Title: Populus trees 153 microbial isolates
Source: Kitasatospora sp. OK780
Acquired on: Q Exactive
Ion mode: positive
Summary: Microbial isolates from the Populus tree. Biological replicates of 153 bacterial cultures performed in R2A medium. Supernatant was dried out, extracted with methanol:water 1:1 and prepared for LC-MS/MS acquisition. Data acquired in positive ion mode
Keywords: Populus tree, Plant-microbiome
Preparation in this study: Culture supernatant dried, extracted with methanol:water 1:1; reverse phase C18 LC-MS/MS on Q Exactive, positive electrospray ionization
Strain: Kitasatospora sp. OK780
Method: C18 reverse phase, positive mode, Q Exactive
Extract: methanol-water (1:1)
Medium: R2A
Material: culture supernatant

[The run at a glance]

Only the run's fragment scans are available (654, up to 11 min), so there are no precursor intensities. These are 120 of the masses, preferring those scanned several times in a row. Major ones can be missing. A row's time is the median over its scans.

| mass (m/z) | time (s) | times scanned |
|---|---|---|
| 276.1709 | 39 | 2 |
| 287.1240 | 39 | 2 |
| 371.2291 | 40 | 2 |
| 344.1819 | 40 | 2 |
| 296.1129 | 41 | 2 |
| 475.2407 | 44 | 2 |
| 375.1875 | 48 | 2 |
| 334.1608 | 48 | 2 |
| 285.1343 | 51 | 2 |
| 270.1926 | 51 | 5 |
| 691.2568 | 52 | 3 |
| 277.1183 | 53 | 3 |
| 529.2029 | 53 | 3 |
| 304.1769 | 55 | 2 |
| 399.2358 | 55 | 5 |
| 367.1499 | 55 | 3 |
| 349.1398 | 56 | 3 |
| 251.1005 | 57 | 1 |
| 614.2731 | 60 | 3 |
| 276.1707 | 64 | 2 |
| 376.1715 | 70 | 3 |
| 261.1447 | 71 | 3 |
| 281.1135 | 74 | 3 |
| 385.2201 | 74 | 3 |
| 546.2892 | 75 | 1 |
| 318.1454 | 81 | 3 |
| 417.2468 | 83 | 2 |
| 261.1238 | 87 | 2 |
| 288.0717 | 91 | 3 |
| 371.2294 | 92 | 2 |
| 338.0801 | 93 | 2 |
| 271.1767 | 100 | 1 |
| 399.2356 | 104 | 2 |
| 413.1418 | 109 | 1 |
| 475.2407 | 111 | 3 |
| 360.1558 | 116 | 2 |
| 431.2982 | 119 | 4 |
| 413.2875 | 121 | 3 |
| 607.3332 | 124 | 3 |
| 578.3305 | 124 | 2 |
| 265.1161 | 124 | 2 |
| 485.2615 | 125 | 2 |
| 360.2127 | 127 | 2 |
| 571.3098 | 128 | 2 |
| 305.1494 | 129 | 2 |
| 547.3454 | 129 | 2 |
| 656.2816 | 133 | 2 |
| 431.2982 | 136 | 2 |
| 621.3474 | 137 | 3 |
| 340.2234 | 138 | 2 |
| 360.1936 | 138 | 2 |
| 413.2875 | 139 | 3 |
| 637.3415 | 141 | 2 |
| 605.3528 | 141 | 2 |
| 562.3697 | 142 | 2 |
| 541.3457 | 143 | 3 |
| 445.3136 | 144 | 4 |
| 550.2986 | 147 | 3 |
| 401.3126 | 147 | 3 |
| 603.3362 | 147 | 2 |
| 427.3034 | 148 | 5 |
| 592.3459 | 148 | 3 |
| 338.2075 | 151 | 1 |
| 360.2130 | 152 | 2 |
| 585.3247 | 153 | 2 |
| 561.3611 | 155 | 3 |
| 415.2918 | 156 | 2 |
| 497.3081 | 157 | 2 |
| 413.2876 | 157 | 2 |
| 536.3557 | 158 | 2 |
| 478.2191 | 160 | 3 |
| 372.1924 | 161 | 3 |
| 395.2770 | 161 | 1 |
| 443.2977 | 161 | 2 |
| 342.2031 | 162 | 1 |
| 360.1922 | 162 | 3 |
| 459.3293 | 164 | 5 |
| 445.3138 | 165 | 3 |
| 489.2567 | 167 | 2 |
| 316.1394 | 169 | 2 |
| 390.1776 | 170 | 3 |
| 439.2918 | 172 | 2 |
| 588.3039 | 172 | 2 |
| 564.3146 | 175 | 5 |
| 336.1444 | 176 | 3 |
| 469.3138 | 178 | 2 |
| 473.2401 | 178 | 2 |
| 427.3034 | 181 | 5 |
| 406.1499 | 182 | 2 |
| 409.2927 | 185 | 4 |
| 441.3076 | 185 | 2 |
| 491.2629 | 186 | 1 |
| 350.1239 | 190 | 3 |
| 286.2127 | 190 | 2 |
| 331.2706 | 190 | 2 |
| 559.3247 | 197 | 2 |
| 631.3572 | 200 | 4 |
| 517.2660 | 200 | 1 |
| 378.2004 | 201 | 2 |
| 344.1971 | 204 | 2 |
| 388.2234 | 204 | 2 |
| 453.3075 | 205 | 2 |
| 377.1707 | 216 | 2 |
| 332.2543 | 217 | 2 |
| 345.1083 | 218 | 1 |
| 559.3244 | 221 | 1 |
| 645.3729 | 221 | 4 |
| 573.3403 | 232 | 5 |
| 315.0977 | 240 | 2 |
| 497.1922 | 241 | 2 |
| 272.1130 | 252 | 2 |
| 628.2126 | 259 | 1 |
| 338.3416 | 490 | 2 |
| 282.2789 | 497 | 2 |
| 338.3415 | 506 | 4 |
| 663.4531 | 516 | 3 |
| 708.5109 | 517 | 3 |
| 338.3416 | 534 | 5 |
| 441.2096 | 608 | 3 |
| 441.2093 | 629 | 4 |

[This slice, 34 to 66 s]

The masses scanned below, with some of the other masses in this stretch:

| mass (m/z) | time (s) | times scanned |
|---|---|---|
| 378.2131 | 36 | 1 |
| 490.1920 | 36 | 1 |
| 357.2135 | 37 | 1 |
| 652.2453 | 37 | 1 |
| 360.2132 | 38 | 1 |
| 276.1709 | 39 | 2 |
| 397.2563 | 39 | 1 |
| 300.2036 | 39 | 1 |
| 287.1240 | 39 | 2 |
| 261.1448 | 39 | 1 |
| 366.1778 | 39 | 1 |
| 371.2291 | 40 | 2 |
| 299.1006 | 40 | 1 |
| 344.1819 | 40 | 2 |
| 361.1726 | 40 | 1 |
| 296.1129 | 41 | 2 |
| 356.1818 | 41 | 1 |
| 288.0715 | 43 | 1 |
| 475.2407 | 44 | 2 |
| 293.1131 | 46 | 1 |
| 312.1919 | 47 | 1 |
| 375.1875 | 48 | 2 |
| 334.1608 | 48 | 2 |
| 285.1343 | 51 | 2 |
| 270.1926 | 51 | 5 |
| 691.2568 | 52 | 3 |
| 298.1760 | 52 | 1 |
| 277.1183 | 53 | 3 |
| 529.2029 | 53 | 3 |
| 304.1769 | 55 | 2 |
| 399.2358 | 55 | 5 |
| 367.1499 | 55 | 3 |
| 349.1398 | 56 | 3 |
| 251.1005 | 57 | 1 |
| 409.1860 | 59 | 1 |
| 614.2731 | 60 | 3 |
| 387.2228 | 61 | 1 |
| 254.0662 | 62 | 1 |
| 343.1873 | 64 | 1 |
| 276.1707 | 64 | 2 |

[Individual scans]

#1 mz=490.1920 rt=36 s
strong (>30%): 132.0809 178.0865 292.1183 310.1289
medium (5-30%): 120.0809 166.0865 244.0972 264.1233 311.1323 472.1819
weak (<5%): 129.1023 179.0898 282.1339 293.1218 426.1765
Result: Ion C21H32NO12+, likely [M+H]+ of C21H31NO12; structure open.
Annotated peaks:
472.1819 C21H30NO11+
426.1765 C20H28NO9+
310.1289 C15H20NO6+
292.1183 C15H18NO5+
264.1233 C14H18NO4+
244.0972 C14H14NO3+
178.0865 C10H12NO2+
166.0865 C9H12NO2+
132.0809 C9H10N+
Possible structures for C21H31NO12 [M+H]+ (probability):
O=C(O)C(Cc1ccccc1)NCC1(O)OCC(O)C(OC2OC(CO)C(O)C(O)C2O)C1O: 0.24
O=C(O)C(Cc1ccccc1)NCC1(O)OC(CO)C(OC2OC(CO)C(O)C(O)C2O)C1O (in silico): 0.06
other: 0.70

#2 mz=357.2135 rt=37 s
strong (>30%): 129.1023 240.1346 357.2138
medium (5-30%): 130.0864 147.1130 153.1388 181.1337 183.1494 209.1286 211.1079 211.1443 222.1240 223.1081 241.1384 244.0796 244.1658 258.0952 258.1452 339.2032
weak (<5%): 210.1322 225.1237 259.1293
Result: Ion C16H29N4O5+, likely [M+H]+ of C16H28N4O5; structure open.
Annotated peaks:
357.2138 C16H29N4O5+ (precursor)
339.2032 C16H27N4O4+
258.1452 C11H20N3O4+
244.1658 C11H22N3O3+
240.1346 C11H18N3O3+
223.1081 C11H15N2O3+
222.1240 C11H16N3O2+
211.1443 C11H19N2O2+
211.1079 C10H15N2O3+
209.1286 C11H17N2O2+
183.1494 C10H19N2O+
181.1337 C10H17N2O+
153.1388 C9H17N2+
147.1130 C6H15N2O2+
130.0864 C6H12NO2+

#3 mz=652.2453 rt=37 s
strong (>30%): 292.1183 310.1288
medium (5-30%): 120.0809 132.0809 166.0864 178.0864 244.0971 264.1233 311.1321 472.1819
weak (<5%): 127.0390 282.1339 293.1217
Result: Composition C27H42NO17+; not identified further.
Annotated peaks:
472.1819 C21H30NO11+
310.1288 C15H20NO6+
292.1183 C15H18NO5+
264.1233 C14H18NO4+
244.0971 C14H14NO3+
178.0864 C10H12NO2+
166.0864 C9H12NO2+
132.0809 C9H10N+
127.0390 C6H7O3+

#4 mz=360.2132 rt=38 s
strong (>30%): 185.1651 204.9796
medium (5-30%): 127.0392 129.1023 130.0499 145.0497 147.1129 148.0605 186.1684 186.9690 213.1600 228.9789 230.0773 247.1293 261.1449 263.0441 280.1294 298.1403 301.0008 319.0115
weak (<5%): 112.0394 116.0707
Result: Ion C16H30N3O6+, likely [M+H]+ of C16H29N3O6; structure open.
Annotated peaks:
298.1403 C13H20N3O5+
280.1294 C13H18N3O4+
261.1449 C11H21N2O5+
247.1293 C10H19N2O5+
230.0773 C8H12N3O5+
213.1600 C11H21N2O2+
185.1651 C10H21N2O+
148.0605 C5H10NO4+
147.1129 C6H15N2O2+
145.0497 C6H9O4+
130.0499 C5H8NO3+
127.0392 C6H7O3+
116.0707 C5H10NO2+
112.0394 C5H6NO2+

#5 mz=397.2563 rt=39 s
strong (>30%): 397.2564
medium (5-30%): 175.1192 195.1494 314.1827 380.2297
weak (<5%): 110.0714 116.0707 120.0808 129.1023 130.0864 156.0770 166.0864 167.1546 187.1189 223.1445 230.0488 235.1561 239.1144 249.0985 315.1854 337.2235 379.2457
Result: Ion C18H33N6O4+, likely [M+H]+ of C18H32N6O4; structure open.
Annotated peaks:
397.2564 C18H33N6O4+ (precursor)
380.2297 C18H30N5O4+
379.2457 C18H31N6O3+
337.2235 C17H29N4O3+
314.1827 C13H24N5O4+
239.1144 C10H15N4O3+
235.1561 C12H19N4O+
223.1445 C12H19N2O2+
195.1494 C11H19N2O+
187.1189 C7H15N4O2+
175.1192 C6H15N4O2+
167.1546 C10H19N2+
166.0864 C9H12NO2+
156.0770 C6H10N3O2+
130.0864 C6H12NO2+
116.0707 C5H10NO2+
110.0714 C5H8N3+

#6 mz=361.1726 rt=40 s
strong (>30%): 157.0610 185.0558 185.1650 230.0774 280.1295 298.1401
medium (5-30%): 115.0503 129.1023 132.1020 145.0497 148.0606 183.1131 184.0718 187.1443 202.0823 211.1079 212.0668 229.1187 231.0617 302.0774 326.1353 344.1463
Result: Ion C14H25N4O7+, likely [M+H]+ of C14H24N4O7; structure open.
Annotated peaks:
344.1463 C14H22N3O7+
326.1353 C14H20N3O6+
298.1401 C13H20N3O5+
280.1295 C13H18N3O4+
231.0617 C8H11N2O6+
230.0774 C8H12N3O5+
229.1187 C10H17N2O4+
212.0668 C8H10N3O4+
211.1079 C10H15N2O3+
202.0823 C7H12N3O4+
187.1443 C9H19N2O2+
185.1650 C10H21N2O+
185.0558 C7H9N2O4+
184.0718 C7H10N3O3+
183.1131 C9H15N2O2+
157.0610 C6H9N2O3+
148.0606 C5H10NO4+
145.0497 C6H9O4+
132.1020 C6H14NO2+
115.0503 C4H7N2O2+

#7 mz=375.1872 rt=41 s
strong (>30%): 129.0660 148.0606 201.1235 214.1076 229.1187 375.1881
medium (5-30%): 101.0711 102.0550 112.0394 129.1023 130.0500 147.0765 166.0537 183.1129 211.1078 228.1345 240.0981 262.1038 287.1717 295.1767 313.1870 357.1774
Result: Ion C15H27N4O7+, likely [M+H]+ of C15H26N4O7; structure open.
Annotated peaks:
375.1881 C15H27N4O7+ (precursor)
357.1774 C15H25N4O6+
313.1870 C14H25N4O4+
295.1767 C14H23N4O3+
287.1717 C12H23N4O4+
262.1038 C9H16N3O6+
240.0981 C10H14N3O4+
229.1187 C10H17N2O4+
228.1345 C10H18N3O3+
214.1076 C10H16NO4+
211.1078 C10H15N2O3+
201.1235 C9H17N2O3+
183.1129 C9H15N2O2+
148.0606 C5H10NO4+
147.0765 C5H11N2O3+
130.0500 C5H8NO3+
129.0660 C5H9N2O2+
112.0394 C5H6NO2+
102.0550 C4H8NO2+
101.0711 C4H9N2O+

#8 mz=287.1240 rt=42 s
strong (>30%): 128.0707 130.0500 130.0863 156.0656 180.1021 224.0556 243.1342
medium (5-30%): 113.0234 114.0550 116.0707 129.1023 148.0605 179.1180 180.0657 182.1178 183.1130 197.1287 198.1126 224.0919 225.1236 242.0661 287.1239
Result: Composition C12H19N2O6+; not identified further. Likely class: Carboxylic acids and derivatives.
Annotated peaks:
287.1239 C12H19N2O6+ (precursor)
243.1342 C11H19N2O4+
242.0661 C10H12NO6+
225.1236 C11H17N2O3+
224.0919 C11H14NO4+
224.0556 C10H10NO5+
198.1126 C10H16NO3+
197.1287 C10H17N2O2+
183.1130 C9H15N2O2+
182.1178 C10H16NO2+
180.1021 C10H14NO2+
180.0657 C9H10NO3+
179.1180 C10H15N2O+
156.0656 C7H10NO3+
148.0605 C5H10NO4+
130.0863 C6H12NO2+
130.0500 C5H8NO3+
128.0707 C6H10NO2+
116.0707 C5H10NO2+
114.0550 C5H8NO2+
113.0234 C5H5O3+

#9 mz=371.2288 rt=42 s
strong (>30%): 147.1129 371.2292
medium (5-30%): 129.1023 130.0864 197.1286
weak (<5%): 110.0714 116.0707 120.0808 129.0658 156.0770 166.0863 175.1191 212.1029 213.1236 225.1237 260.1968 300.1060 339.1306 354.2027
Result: Ion C17H31N4O5+, likely [M+H]+ of C17H30N4O5; structure open. Likely class: Polypeptides.
Annotated peaks:
371.2292 C17H31N4O5+ (precursor)
354.2027 C17H28N3O5+
225.1237 C11H17N2O3+
212.1029 C9H14N3O3+
197.1286 C10H17N2O2+
166.0863 C9H12NO2+
156.0770 C6H10N3O2+
147.1129 C6H15N2O2+
130.0864 C6H12NO2+
129.0658 C5H9N2O2+
116.0707 C5H10NO2+
110.0714 C5H8N3+
Possible structures for C17H30N4O5 [M+H]+ (probability):
Pyroglutamylisoleucyllysine, CCC(C)C(NC(=O)C1CCC(=O)N1)C(=O)NC(CCCCN)C(=O)O: 0.24
PyroGlu-Leu-Lys, CC(C)CC(NC(=O)C1CCC(=O)N1)C(=O)NC(CCCCN)C(=O)O: 0.18
other: 0.58

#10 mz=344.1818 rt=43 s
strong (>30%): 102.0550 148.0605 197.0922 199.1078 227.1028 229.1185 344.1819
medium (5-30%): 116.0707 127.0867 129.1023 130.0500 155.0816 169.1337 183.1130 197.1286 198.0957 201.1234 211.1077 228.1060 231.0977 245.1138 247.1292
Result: Ion C15H26N3O6+, likely [M+H]+ of C15H25N3O6; structure open. Likely class: Carboxylic acids and derivatives.
Annotated peaks:
344.1819 C15H26N3O6+ (precursor)
247.1292 C10H19N2O5+
245.1138 C10H17N2O5+
231.0977 C9H15N2O5+
229.1185 C10H17N2O4+
227.1028 C10H15N2O4+
211.1077 C10H15N2O3+
201.1234 C9H17N2O3+
199.1078 C9H15N2O3+
197.1286 C10H17N2O2+
197.0922 C9H13N2O3+
183.1130 C9H15N2O2+
169.1337 C9H17N2O+
155.0816 C7H11N2O2+
148.0605 C5H10NO4+
130.0500 C5H8NO3+
127.0867 C6H11N2O+
116.0707 C5H10NO2+
102.0550 C4H8NO2+
Possible structures for C15H25N3O6 [M+H]+ (probability):
Pro-Glu-Val, CC(C)C(NC(=O)C(CCC(=O)O)NC(=O)C1CCCN1)C(=O)O: 0.43
other: 0.57

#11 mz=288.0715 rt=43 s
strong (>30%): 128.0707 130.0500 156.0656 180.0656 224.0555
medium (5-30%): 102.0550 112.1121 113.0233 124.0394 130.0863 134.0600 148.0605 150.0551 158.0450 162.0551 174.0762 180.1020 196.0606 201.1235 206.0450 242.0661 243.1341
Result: Composition C11H14NO8+; not identified further. Likely class: Carboxylic acids and derivatives.
Annotated peaks:
242.0661 C10H12NO6+
224.0555 C10H10NO5+
206.0450 C10H8NO4+
196.0606 C9H10NO4+
180.0656 C9H10NO3+
174.0762 C7H12NO4+
162.0551 C9H8NO2+
158.0450 C6H8NO4+
156.0656 C7H10NO3+
150.0551 C8H8NO2+
148.0605 C5H10NO4+
134.0600 C8H8NO+
130.0500 C5H8NO3+
128.0707 C6H10NO2+
124.0394 C6H6NO2+
113.0233 C5H5O3+
102.0550 C4H8NO2+

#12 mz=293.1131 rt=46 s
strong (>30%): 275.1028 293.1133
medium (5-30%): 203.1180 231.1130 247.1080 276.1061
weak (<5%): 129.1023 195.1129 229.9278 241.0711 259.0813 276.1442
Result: Ion C14H17N2O5+, likely [M+H]+ of C14H16N2O5; structure open.
Annotated peaks:
293.1133 C14H17N2O5+ (precursor)
275.1028 C14H15N2O4+
247.1080 C13H15N2O3+
231.1130 C13H15N2O2+
203.1180 C12H15N2O+
195.1129 C10H15N2O2+

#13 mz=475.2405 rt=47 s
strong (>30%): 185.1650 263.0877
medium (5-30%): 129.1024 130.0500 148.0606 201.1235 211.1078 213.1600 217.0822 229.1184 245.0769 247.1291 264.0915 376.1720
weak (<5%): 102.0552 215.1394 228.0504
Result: Ion C20H35N4O9+, likely [M+H]+ of C20H34N4O9; structure open. Likely class: Polypeptides.
Annotated peaks:
376.1720 C15H26N3O8+
263.0877 C9H15N2O7+
247.1291 C10H19N2O5+
245.0769 C9H13N2O6+
229.1184 C10H17N2O4+
217.0822 C8H13N2O5+
215.1394 C10H19N2O3+
213.1600 C11H21N2O2+
211.1078 C10H15N2O3+
201.1235 C9H17N2O3+
185.1650 C10H21N2O+
148.0606 C5H10NO4+
130.0500 C5H8NO3+

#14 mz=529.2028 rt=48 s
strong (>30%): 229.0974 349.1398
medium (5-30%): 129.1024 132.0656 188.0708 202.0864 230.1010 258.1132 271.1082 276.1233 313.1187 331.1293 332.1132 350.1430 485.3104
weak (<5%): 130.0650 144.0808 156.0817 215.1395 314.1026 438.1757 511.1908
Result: Ion C23H33N2O12+, likely [M+H]+ of C23H32N2O12; structure open.
Annotated peaks:
511.1908 C23H31N2O11+
349.1398 C17H21N2O6+
332.1132 C17H18NO6+
331.1293 C17H19N2O5+
276.1233 C15H18NO4+
271.1082 C15H15N2O3+
258.1132 C15H16NO3+
229.0974 C13H13N2O2+
215.1395 C10H19N2O3+
202.0864 C12H12NO2+
188.0708 C11H10NO2+
156.0817 C11H10N+
144.0808 C10H10N+
132.0656 C5H10NO3+
130.0650 C9H8N+

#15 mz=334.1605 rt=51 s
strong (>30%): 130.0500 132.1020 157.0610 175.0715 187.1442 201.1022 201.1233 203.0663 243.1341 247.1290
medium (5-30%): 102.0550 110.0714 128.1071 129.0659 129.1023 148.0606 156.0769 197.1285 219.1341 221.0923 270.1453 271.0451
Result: Ion C13H24N3O7+, likely [M+H]+ of C13H23N3O7; structure open.
Annotated peaks:
270.1453 C12H20N3O4+
247.1290 C10H19N2O5+
243.1341 C11H19N2O4+
221.0923 C11H13N2O3+
219.1341 C9H19N2O4+
203.0663 C7H11N2O5+
201.1233 C9H17N2O3+
201.1022 C12H13N2O+
197.1285 C10H17N2O2+
187.1442 C9H19N2O2+
175.0715 C6H11N2O4+
157.0610 C6H9N2O3+
156.0769 C6H10N3O2+
148.0606 C5H10NO4+
132.1020 C6H14NO2+
130.0500 C5H8NO3+
129.0659 C5H9N2O2+
128.1071 C7H14NO+
110.0714 C5H8N3+
102.0550 C4H8NO2+

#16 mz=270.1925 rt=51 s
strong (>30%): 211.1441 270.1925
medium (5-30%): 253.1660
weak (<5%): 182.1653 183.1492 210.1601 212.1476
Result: Ion C12H24N5O2+, likely [M+H]+ of C12H23N5O2; structure open. Likely class: Carboxylic acids and derivatives.
Annotated peaks:
270.1925 C12H24N5O2+ (precursor)
253.1660 C12H21N4O2+
211.1441 C11H19N2O2+
210.1601 C11H20N3O+
183.1492 C10H19N2O+
Possible structures for C12H23N5O2 [M+H]+ (probability):
cyclo(L-Leu-Arg), CC(C)CC1NC(=O)C(CCCNC(=N)N)NC1=O: 0.42
CCC(C)C1NC(=O)C(CCCNC(=N)N)NC1=O (in silico): 0.04
other: 0.54

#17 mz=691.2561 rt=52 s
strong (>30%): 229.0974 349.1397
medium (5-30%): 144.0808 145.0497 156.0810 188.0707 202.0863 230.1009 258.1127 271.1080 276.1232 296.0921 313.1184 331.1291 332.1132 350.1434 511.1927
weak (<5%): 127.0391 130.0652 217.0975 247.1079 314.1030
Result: Ion C29H43N2O17+, likely [M+H]+ of C29H42N2O17; structure open.
Annotated peaks:
511.1927 C23H31N2O11+
349.1397 C17H21N2O6+
332.1132 C17H18NO6+
331.1291 C17H19N2O5+
313.1184 C17H17N2O4+
296.0921 C17H14NO4+
276.1232 C15H18NO4+
271.1080 C15H15N2O3+
258.1127 C15H16NO3+
229.0974 C13H13N2O2+
202.0863 C12H12NO2+
188.0707 C11H10NO2+
156.0810 C11H10N+
145.0497 C6H9O4+
144.0808 C10H10N+
130.0652 C9H8N+
127.0391 C6H7O3+

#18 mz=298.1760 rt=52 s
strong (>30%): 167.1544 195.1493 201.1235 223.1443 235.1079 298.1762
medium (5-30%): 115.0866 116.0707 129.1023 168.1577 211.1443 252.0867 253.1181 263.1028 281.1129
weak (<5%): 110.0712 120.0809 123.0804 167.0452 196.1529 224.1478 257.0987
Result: Best ion formula, uncertain: C14H24N3O4+.
Annotated peaks:
298.1762 C14H24N3O4+ (precursor)
253.1181 C12H17N2O4+
235.1079 C12H15N2O3+
223.1443 C12H19N2O2+
211.1443 C11H19N2O2+
201.1235 C9H17N2O3+
195.1493 C11H19N2O+
167.1544 C10H19N2+
167.0452 C7H7N2O3+
123.0804 C8H11O+
116.0707 C5H10NO2+
115.0866 C5H11N2O+
110.0712 C5H8N3+

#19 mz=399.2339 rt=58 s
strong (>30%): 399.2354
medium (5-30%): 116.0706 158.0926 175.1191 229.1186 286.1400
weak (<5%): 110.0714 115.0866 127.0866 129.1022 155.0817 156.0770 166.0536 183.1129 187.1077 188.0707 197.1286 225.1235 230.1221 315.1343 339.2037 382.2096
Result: Ion C17H31N6O5+, likely [M+H]+ of C17H30N6O5; structure open.
Annotated peaks:
399.2354 C17H31N6O5+ (precursor)
382.2096 C17H28N5O5+
339.2037 C16H27N4O4+
286.1400 C12H20N3O5+
229.1186 C10H17N2O4+
225.1235 C11H17N2O3+
197.1286 C10H17N2O2+
188.0707 C11H10NO2+
187.1077 C8H15N2O3+
183.1129 C9H15N2O2+
175.1191 C6H15N4O2+
158.0926 C6H12N3O2+
156.0770 C6H10N3O2+
155.0817 C7H11N2O2+
127.0866 C6H11N2O+
116.0706 C5H10NO2+
115.0866 C5H11N2O+
110.0714 C5H8N3+

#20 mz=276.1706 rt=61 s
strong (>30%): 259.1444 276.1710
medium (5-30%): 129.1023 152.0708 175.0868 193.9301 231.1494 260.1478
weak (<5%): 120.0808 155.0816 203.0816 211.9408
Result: Ion C15H22N3O2+, likely [M+H]+ of C15H21N3O2; structure open. Likely class: Carboxylic acids and derivatives.
Annotated peaks:
276.1710 C15H22N3O2+ (precursor)
259.1444 C15H19N2O2+
231.1494 C14H19N2O+
203.0816 C11H11N2O2+
175.0868 C10H11N2O+
152.0708 C8H10NO2+
Possible structures for C15H21N3O2 [M+H]+ (probability):
3-(4-aminobutyl)-6-benzylpiperazine-2,5-dione, NCCCCC1NC(=O)C(Cc2ccccc2)NC1=O: 0.39
other: 0.61

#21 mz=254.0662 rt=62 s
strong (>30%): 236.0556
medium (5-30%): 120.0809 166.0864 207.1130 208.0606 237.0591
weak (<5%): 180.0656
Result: Ion C11H12NO6+, likely [M+H]+ of C11H11NO6; structure open.
Annotated peaks:
236.0556 C11H10NO5+
208.0606 C10H10NO4+
180.0656 C9H10NO3+
166.0864 C9H12NO2+

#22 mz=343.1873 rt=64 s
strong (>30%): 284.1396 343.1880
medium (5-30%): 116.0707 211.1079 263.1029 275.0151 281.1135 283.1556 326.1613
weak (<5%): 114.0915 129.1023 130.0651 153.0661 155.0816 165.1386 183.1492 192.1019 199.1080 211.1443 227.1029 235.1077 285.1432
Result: Ion C17H23N6O2+, likely [M+H]+ of C17H22N6O2; structure open.
Annotated peaks:
343.1880 C17H23N6O2+ (precursor)
326.1613 C17H20N5O2+
284.1396 C16H18N3O2+
283.1556 C16H19N4O+
211.1443 C11H19N2O2+
192.1019 C11H14NO2+
183.1492 C10H19N2O+
165.1386 C10H17N2+
155.0816 C7H11N2O2+
153.0661 C7H9N2O2+
130.0651 C9H8N+
116.0707 C5H10NO2+
114.0915 C6H12NO+

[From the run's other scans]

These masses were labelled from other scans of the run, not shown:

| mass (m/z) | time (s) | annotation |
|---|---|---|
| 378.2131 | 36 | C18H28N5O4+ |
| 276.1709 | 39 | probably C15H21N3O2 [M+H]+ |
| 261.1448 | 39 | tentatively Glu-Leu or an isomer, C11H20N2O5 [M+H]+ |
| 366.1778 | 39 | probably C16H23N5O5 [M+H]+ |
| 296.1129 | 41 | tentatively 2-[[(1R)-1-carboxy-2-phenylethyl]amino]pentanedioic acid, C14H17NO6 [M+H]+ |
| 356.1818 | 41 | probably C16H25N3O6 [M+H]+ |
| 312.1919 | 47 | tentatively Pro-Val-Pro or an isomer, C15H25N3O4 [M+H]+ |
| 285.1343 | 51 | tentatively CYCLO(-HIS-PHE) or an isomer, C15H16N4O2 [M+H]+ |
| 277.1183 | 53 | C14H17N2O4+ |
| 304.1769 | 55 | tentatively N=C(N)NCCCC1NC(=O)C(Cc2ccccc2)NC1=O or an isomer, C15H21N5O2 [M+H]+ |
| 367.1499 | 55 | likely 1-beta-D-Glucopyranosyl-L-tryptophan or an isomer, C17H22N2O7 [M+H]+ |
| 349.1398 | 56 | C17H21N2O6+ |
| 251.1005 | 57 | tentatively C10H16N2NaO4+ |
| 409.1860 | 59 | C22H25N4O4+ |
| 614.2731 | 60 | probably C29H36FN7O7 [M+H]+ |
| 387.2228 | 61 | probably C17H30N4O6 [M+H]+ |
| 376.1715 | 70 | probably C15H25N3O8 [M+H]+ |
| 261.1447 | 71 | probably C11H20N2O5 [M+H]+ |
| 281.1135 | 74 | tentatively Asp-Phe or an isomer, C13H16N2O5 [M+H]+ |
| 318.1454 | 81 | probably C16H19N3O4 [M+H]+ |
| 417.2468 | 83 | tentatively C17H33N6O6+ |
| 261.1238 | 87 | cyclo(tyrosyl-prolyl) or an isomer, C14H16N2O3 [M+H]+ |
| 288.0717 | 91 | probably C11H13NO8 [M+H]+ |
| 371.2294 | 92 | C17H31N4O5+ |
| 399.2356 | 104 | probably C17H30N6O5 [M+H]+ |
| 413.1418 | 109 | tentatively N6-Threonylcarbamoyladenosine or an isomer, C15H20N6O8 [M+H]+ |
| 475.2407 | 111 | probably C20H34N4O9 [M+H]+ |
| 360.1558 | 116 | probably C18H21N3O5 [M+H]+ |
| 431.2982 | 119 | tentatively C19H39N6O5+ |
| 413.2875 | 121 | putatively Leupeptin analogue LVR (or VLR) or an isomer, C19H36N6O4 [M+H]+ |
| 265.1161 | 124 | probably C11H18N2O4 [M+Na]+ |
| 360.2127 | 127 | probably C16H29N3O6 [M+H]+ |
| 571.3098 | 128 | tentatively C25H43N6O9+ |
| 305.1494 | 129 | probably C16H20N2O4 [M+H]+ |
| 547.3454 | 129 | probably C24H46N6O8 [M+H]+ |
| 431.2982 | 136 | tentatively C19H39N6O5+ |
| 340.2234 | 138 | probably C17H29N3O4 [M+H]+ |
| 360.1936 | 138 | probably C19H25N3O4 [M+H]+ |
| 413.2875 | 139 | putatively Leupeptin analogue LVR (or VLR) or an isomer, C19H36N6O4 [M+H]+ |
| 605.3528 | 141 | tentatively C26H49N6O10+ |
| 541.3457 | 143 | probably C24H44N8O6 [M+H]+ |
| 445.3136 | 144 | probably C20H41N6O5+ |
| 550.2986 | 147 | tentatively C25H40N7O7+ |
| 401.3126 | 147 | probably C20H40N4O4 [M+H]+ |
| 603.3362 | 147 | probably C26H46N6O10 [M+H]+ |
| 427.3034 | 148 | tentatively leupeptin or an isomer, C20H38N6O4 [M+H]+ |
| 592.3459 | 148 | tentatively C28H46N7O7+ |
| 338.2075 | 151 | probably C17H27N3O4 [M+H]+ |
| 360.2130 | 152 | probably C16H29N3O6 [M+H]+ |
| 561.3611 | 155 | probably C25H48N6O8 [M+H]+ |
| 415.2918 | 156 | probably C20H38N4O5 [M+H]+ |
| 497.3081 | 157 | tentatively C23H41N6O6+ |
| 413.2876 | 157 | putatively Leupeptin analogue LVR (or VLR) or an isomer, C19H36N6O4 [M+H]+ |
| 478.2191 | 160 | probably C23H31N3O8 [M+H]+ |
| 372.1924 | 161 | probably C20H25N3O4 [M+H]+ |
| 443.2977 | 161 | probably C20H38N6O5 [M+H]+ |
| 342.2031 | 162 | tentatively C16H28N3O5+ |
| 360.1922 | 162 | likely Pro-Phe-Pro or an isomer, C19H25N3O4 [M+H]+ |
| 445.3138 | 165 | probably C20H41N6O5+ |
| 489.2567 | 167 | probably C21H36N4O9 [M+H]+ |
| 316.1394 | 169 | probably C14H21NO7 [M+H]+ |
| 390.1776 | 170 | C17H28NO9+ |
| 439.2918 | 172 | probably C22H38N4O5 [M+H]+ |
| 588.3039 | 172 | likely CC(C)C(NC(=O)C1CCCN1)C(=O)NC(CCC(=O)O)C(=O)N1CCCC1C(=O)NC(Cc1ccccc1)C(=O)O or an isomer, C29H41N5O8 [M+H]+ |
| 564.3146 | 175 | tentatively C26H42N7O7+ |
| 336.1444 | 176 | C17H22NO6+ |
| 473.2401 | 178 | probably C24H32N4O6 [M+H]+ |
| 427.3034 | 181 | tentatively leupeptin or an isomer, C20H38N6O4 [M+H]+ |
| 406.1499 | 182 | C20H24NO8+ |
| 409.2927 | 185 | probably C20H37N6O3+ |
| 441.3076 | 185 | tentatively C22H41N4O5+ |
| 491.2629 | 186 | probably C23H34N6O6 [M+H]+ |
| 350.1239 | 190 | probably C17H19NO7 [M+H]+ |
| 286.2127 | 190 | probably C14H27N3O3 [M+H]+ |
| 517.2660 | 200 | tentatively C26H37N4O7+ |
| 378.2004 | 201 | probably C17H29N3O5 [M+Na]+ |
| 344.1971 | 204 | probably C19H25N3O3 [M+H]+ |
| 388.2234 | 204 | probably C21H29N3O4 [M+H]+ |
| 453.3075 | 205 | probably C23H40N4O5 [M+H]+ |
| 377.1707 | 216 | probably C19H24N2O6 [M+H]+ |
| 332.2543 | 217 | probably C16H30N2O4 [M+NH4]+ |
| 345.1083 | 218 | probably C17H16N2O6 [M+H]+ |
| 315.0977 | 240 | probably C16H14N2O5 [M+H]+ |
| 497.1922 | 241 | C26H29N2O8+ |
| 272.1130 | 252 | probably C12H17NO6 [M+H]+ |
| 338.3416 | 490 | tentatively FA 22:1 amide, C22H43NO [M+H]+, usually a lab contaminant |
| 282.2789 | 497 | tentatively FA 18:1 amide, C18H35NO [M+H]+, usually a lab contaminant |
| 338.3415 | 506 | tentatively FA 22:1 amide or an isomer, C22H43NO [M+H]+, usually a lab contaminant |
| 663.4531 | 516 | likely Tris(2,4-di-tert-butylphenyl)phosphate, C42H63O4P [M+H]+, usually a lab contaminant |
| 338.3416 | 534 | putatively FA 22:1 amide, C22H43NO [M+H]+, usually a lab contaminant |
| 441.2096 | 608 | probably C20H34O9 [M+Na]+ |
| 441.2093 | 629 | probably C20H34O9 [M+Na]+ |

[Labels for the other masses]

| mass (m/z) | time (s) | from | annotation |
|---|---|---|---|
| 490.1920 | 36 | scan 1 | probably C21H31NO12 [M+H]+ |
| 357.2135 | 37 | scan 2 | probably C16H28N4O5 [M+H]+ |
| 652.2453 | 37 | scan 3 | C27H42NO17+ |
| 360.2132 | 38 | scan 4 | probably C16H29N3O6 [M+H]+ |
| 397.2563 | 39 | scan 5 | probably C18H32N6O4 [M+H]+ |
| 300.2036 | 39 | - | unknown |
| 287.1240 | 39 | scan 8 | C12H19N2O6+ |
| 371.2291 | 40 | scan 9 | probably C17H30N4O5 [M+H]+ |
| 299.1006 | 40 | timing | probably [M+K]+ of the molecule that gives 261.1448 (tentatively Glu-Leu or an isomer) |
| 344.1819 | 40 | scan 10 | probably C15H25N3O6 [M+H]+ |
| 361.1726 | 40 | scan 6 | probably C14H24N4O7 [M+H]+ |
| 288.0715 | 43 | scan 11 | C11H14NO8+ |
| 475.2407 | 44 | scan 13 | probably C20H34N4O9 [M+H]+ |
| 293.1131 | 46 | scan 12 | probably C14H16N2O5 [M+H]+ |
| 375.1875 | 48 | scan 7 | probably C15H26N4O7 [M+H]+ |
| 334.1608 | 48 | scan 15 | probably C13H23N3O7 [M+H]+ |
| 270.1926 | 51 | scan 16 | probably C12H23N5O2 [M+H]+ |
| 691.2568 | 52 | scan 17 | probably C29H42N2O17 [M+H]+ |
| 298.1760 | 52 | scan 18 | tentatively C14H24N3O4+ |
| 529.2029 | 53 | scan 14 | probably C23H32N2O12 [M+H]+ |
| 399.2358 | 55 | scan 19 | probably C17H30N6O5 [M+H]+ |
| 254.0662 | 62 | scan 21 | probably C11H11NO6 [M+H]+ |
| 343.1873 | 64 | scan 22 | probably C17H22N6O2 [M+H]+ |
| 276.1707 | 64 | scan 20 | probably C15H21N3O2 [M+H]+ |
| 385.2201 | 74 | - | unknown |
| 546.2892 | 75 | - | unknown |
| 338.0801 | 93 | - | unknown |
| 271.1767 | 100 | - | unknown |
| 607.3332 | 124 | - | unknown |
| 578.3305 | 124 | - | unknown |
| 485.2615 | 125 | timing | probably [2M+H]+ of the molecule that gives 265.1161 (C11H18N2O4) |
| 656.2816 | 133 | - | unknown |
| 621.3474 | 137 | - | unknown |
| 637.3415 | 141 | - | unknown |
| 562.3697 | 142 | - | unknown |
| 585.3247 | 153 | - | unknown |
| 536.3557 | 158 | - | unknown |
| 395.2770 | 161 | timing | probably [M+H-H2O]+ of the molecule that gives 413.2876 (putatively Leupeptin analogue LVR (or VLR) or an isomer) |
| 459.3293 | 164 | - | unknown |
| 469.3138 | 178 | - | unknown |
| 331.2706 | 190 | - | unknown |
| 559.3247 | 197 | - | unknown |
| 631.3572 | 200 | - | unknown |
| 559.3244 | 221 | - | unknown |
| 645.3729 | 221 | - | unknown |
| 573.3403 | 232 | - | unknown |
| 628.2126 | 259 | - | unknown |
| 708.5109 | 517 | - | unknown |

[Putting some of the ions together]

- At 39 s, 2 masses probably come from one molecule, tentatively Glu-Leu or an isomer (C11H20N2O5): 261.1448 [M+H]+ and 299.1006 [M+K]+.
- At 124 s, 2 masses probably come from one molecule, C11H18N2O4: 265.1161 [M+Na]+ and 485.2615 [2M+H]+.
- At 157 s, 2 masses probably come from one molecule, putatively Leupeptin analogue LVR (or VLR) or an isomer (C19H36N6O4): 413.2876 [M+H]+ and 395.2770 [M+H-H2O]+.